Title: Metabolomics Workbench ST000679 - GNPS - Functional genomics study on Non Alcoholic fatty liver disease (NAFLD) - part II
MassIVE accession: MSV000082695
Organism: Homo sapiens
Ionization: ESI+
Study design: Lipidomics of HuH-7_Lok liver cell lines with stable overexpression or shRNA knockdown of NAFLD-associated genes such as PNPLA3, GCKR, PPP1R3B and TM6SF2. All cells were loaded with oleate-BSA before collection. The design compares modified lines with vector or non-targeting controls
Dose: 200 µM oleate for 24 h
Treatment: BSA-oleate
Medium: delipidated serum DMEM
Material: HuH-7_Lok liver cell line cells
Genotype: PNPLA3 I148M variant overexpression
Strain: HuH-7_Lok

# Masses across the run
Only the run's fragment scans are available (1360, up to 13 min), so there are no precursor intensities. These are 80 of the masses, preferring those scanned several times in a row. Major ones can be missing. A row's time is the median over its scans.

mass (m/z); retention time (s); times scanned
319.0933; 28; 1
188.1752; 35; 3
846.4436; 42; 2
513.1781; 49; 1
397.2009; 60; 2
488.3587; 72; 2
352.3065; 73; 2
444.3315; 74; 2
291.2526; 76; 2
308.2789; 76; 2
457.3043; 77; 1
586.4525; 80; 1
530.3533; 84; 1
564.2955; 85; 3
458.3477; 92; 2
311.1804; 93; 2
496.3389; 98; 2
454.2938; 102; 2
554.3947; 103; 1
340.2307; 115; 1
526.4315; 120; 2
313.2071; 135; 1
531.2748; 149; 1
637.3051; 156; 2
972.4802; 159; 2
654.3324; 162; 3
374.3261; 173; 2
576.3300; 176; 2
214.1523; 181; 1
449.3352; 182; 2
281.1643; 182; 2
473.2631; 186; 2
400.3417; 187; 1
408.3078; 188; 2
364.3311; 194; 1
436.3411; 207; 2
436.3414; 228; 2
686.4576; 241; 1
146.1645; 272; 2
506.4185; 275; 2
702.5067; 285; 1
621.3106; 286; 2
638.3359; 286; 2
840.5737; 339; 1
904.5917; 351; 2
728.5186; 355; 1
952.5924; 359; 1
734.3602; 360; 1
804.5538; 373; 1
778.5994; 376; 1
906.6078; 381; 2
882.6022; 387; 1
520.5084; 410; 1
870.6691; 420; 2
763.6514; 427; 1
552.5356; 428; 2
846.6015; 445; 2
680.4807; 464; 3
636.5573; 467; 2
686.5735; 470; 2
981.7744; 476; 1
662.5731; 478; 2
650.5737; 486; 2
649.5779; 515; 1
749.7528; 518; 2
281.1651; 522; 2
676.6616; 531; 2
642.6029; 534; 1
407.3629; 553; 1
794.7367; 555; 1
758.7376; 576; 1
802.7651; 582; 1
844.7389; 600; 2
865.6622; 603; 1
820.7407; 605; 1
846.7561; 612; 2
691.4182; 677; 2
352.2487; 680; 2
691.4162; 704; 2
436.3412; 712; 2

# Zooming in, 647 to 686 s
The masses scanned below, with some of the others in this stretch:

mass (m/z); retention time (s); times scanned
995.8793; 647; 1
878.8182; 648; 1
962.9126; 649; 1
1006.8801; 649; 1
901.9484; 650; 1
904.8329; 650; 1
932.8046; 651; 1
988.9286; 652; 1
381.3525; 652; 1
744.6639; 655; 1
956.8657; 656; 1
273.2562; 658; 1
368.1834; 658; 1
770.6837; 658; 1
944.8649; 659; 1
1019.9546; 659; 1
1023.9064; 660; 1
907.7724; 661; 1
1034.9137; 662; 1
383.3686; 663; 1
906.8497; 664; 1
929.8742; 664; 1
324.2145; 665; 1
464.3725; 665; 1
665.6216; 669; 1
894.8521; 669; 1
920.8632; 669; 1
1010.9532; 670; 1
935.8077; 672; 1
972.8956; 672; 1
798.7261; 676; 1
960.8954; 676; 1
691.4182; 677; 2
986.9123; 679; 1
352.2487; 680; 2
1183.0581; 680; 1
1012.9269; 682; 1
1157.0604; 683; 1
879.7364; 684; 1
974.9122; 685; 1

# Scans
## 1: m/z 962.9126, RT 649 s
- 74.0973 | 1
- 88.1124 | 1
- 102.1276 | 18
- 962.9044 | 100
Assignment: Tentative composition C61H120NO6+. This scan alone may not settle the call.

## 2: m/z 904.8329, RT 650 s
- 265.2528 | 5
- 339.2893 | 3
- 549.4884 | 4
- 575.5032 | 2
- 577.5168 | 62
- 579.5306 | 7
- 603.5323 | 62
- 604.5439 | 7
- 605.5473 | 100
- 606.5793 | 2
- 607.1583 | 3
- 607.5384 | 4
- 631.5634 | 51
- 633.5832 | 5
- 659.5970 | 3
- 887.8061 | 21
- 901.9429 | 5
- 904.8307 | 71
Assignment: triacylglycerol; TG 54:2; C57H106O6; [M+NH4]+. Sum composition; the individual chains are not resolved.
Annotated peaks: 265.2528 C18H33O+ | 577.5168 C37H69O4+ | 579.5306 C37H71O4+ | 603.5323 C39H71O4+ | 605.5473 C39H73O4+ | 631.5634 C41H75O4+ | 633.5832 C41H77O4+ | 887.8061 C57H107O6+ (loss of NH3) | 904.8307 C57H110NO6+ (precursor)

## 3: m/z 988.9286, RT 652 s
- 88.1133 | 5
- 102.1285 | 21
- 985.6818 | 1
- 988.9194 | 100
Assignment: Tentative composition C63H122NO6+. This scan alone may not settle the call.

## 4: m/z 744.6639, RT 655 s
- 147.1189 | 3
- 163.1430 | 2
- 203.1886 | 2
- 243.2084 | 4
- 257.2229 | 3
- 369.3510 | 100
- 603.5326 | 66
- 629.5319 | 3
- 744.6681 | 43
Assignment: CE 24:5, C51H82O2, [M+NH4]+; cholesteryl ester by its class-specific fragments.
Annotated peaks: 369.3510 C27H45+ | 744.6681 C51H86NO2+ (precursor)

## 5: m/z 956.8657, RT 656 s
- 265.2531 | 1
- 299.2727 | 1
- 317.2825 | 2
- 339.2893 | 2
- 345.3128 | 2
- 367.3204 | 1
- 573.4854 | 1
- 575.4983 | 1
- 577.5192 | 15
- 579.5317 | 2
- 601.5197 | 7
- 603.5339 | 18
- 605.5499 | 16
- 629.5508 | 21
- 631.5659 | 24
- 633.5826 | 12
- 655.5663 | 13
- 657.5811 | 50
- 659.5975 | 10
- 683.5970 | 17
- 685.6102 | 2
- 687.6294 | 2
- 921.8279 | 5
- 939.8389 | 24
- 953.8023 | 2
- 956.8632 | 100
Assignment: triacylglycerol; TG 58:4; C61H110O6; [M+NH4]+. Only the total of carbons and double bonds is known.
Annotated peaks: 317.2825 C22H37O+ | 339.2893 C21H39O3+ | 577.5192 C37H69O4+ | 601.5197 C39H69O4+ | 603.5339 C39H71O4+ | 605.5499 C39H73O4+ | 629.5508 C41H73O4+ | 631.5659 C41H75O4+ | 633.5826 C41H77O4+ | 655.5663 C43H75O4+ | 657.5811 C43H77O4+ | 659.5975 C43H79O4+ | 683.5970 C45H79O4+ | 685.6102 C45H81O4+ | 921.8279 C61H109O5+ (loss of H2O + NH3) | 939.8389 C61H111O6+ (loss of NH3) | 956.8632 C61H114NO6+ (precursor)

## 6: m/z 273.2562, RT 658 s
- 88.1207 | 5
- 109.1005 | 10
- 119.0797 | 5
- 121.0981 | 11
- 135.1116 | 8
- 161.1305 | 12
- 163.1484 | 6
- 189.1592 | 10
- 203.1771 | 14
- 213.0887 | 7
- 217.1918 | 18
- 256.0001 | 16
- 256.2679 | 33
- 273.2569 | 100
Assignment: Low-mass fragments fit 163.1484 C12H19+, 109.1005 C8H13+.

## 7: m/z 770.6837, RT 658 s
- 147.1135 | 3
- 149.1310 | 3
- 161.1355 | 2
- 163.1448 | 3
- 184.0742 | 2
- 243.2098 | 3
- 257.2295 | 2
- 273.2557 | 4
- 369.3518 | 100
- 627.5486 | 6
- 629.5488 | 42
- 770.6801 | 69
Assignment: Composition C53H88NO2+; not identified further. Likely class: Steroids and steroid derivatives.
Annotated peaks: 369.3518 C27H45+ | 627.5486 C45H71O+ | 629.5488 C44H71NO+• | 770.6801 C53H88NO2+ (precursor)

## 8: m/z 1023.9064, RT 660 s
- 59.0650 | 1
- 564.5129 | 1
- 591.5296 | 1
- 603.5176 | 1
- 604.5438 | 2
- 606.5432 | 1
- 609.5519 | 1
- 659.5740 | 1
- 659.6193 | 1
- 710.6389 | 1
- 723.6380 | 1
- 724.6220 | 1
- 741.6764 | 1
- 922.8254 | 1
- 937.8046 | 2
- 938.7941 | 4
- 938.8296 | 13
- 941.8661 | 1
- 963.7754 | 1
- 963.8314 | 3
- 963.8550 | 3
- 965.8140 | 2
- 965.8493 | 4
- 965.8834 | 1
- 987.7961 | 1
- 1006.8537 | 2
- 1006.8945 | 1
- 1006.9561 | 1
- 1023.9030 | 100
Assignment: Composition C65H119N2O6+; not identified further. This ion alone may not settle the call.
Annotated peaks: 604.5438 C42H70NO+ | 606.5432 C38H72NO4+ | 659.5740 C41H75N2O4+ | 723.6380 C47H83N2O3+ | 724.6220 C47H82NO4+ | 741.6764 C49H89O4+ | 922.8254 C60H108NO5+ | 937.8046 C60H107NO6+• | 938.8296 C64H108NO3+ | 963.8314 C63H111O6+ (loss of C2H8N2) | 963.8550 C63H113NO5+• | 965.8493 C63H113O6+ (loss of C2H6N2) | 965.8834 C64H117O5+ (loss of CH2N2O) | 1023.9030 C65H119N2O6+ (precursor)

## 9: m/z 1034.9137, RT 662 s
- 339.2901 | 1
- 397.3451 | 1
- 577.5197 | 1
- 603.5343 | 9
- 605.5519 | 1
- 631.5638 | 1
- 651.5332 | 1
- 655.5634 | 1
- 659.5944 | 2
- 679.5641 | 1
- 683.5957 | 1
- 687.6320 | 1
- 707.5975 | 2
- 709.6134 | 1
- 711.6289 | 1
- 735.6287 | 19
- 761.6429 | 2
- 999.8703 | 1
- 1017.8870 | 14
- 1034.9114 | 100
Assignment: Tentative composition C67H120NO6+.
Annotated peaks: 339.2901 C21H39O3+ | 397.3451 C28H45O+ | 577.5197 C37H69O4+ | 603.5343 C39H71O4+ | 605.5519 C39H73O4+ | 631.5638 C41H75O4+ | 651.5332 C43H71O4+ | 659.5944 C43H79O4+ | 679.5641 C45H75O4+ | 707.5975 C47H79O4+ | 709.6134 C47H81O4+ | 735.6287 C49H83O4+ | 761.6429 C51H85O4+ | 999.8703 C67H115O5+ (loss of H2O + NH3) | 1017.8870 C67H117O6+ (loss of NH3) | 1034.9114 C67H120NO6+ (precursor)

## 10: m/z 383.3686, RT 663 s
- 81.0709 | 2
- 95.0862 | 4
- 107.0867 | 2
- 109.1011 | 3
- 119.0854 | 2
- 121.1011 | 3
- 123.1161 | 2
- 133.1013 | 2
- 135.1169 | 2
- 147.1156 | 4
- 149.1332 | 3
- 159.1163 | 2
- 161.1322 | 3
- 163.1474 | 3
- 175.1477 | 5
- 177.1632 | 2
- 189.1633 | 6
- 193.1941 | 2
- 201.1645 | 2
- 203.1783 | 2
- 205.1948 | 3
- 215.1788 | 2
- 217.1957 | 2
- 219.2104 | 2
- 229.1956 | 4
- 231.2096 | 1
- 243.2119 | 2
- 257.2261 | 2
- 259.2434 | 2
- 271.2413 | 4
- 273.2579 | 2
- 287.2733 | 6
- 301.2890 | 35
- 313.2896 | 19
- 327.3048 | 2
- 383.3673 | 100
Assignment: Composition C28H47+; not identified further. Likely class: Steroids and steroid derivatives.
Annotated peaks: 95.0862 C7H11+ | 109.1011 C8H13+ | 119.0854 C9H11+ | 121.1011 C9H13+ | 123.1161 C9H15+ | 133.1013 C10H13+ | 135.1169 C10H15+ | 149.1332 C11H17+ | 159.1163 C12H15+ | 161.1322 C12H17+ | 163.1474 C12H19+ | 175.1477 C13H19+ | 177.1632 C13H21+ | 189.1633 C14H21+ | 193.1941 C14H25+ | 201.1645 C15H21+ | 203.1783 C15H23+ | 205.1948 C15H25+ | 215.1788 C16H23+ | 217.1957 C16H25+ | 219.2104 C16H27+ | 229.1956 C17H25+ | 231.2096 C17H27+ | 243.2119 C18H27+ | 257.2261 C19H29+ | 259.2434 C19H31+ | 271.2413 C20H31+ | 273.2579 C20H33+ | 287.2733 C21H35+ (loss of C7H12) | 301.2890 C22H37+ (loss of C6H10) | 313.2896 C23H37+ (loss of C5H10) | 327.3048 C24H39+ (loss of C4H8) | 383.3673 C28H47+ (precursor)

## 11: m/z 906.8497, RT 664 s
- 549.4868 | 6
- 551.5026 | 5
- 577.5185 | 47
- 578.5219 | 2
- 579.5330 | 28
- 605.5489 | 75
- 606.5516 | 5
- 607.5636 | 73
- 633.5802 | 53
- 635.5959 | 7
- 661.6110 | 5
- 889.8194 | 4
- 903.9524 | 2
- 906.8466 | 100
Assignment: triacylglycerol; TG 54:1; C57H108O6; [M+NH4]+.
Annotated peaks: 549.4868 C35H65O4+ | 551.5026 C35H67O4+ | 577.5185 C37H69O4+ | 579.5330 C37H71O4+ | 605.5489 C39H73O4+ | 607.5636 C39H75O4+ | 633.5802 C41H77O4+ | 635.5959 C41H79O4+ | 661.6110 C43H81O4+ | 889.8194 C57H109O6+ (loss of NH3) | 906.8466 C57H112NO6+ (precursor)

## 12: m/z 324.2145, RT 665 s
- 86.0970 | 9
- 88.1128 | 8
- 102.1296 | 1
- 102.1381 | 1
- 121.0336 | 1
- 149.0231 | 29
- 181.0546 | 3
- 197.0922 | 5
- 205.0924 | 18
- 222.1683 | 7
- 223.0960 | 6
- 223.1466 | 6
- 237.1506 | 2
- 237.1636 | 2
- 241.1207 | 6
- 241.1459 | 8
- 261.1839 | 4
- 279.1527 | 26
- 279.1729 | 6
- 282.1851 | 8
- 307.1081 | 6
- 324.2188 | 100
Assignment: Low-mass fragments fit 88.1128 C5H14N+, 86.0970 C5H12N+.

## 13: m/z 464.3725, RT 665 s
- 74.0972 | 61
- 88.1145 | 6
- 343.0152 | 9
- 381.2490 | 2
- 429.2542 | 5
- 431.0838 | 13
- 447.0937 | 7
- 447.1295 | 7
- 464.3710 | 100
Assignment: Tentative composition C28H50NO4+. This scan alone may not settle the call.
Annotated peaks: 74.0972 C4H12N+ | 464.3710 C28H50NO4+ (precursor)

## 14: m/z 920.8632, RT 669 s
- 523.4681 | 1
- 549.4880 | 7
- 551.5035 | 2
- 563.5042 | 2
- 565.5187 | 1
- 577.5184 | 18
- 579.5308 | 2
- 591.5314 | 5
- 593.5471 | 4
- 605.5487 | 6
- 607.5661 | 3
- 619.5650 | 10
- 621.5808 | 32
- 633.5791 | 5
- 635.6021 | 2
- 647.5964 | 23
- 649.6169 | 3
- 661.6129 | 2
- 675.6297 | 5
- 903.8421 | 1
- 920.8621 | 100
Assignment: triacylglycerol; TG 55:1; C58H110O6; [M+NH4]+.
Annotated peaks: 549.4880 C35H65O4+ | 551.5035 C35H67O4+ | 563.5042 C36H67O4+ | 577.5184 C37H69O4+ | 579.5308 C37H71O4+ | 591.5314 C38H71O4+ | 593.5471 C38H73O4+ | 605.5487 C39H73O4+ | 607.5661 C39H75O4+ | 619.5650 C40H75O4+ | 621.5808 C40H77O4+ | 633.5791 C41H77O4+ | 647.5964 C42H79O4+ | 661.6129 C43H81O4+ | 675.6297 C44H83O4+ | 903.8421 C58H111O6+ (loss of NH3) | 920.8621 C58H114NO6+ (precursor)

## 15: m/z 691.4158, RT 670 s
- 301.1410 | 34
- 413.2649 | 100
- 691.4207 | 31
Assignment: Tentative composition C40H60NaO8+.
Annotated peaks: 301.1410 C16H22NaO4+ | 413.2649 C24H38NaO4+ | 691.4207 C40H60NaO8+ (precursor)

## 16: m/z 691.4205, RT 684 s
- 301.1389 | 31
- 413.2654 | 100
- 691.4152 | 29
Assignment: Tentative composition C40H60NaO8+. This scan alone may not settle the call.
Annotated peaks: 301.1389 C16H22NaO4+ | 413.2654 C24H38NaO4+ | 691.4152 C40H60NaO8+ (precursor)

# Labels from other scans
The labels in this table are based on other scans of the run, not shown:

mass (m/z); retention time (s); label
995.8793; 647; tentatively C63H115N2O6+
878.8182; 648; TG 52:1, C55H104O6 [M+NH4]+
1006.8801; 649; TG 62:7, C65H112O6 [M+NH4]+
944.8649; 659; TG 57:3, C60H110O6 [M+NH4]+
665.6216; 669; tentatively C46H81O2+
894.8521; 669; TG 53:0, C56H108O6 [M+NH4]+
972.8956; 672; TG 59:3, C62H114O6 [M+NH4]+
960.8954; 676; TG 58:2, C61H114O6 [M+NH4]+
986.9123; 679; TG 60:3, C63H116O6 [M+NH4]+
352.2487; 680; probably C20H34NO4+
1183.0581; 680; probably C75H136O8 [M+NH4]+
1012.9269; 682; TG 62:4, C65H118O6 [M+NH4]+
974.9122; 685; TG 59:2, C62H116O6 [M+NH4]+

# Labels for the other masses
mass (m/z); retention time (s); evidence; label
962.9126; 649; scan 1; tentatively C61H120NO6+
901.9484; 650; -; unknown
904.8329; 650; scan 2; TG 54:2, C57H106O6 [M+NH4]+
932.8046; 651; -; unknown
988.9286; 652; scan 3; tentatively C63H122NO6+
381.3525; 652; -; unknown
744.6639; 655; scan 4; CE 24:5, C51H82O2 [M+NH4]+
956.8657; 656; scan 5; TG 58:4, C61H110O6 [M+NH4]+
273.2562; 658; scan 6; unknown
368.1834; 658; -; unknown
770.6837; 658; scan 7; C53H88NO2+
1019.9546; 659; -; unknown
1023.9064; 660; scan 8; probably C65H119N2O6+
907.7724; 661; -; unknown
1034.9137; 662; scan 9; tentatively C67H120NO6+
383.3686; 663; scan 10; C28H47+
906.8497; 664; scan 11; TG 54:1, C57H108O6 [M+NH4]+
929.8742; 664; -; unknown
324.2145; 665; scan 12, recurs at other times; unknown (perhaps background, or a peak's tail)
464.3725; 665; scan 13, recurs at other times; tentatively C28H50NO4+ (perhaps background, or a peak's tail)
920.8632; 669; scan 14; TG 55:1, C58H110O6 [M+NH4]+
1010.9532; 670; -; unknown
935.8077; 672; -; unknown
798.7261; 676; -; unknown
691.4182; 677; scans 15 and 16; tentatively C40H60NaO8+
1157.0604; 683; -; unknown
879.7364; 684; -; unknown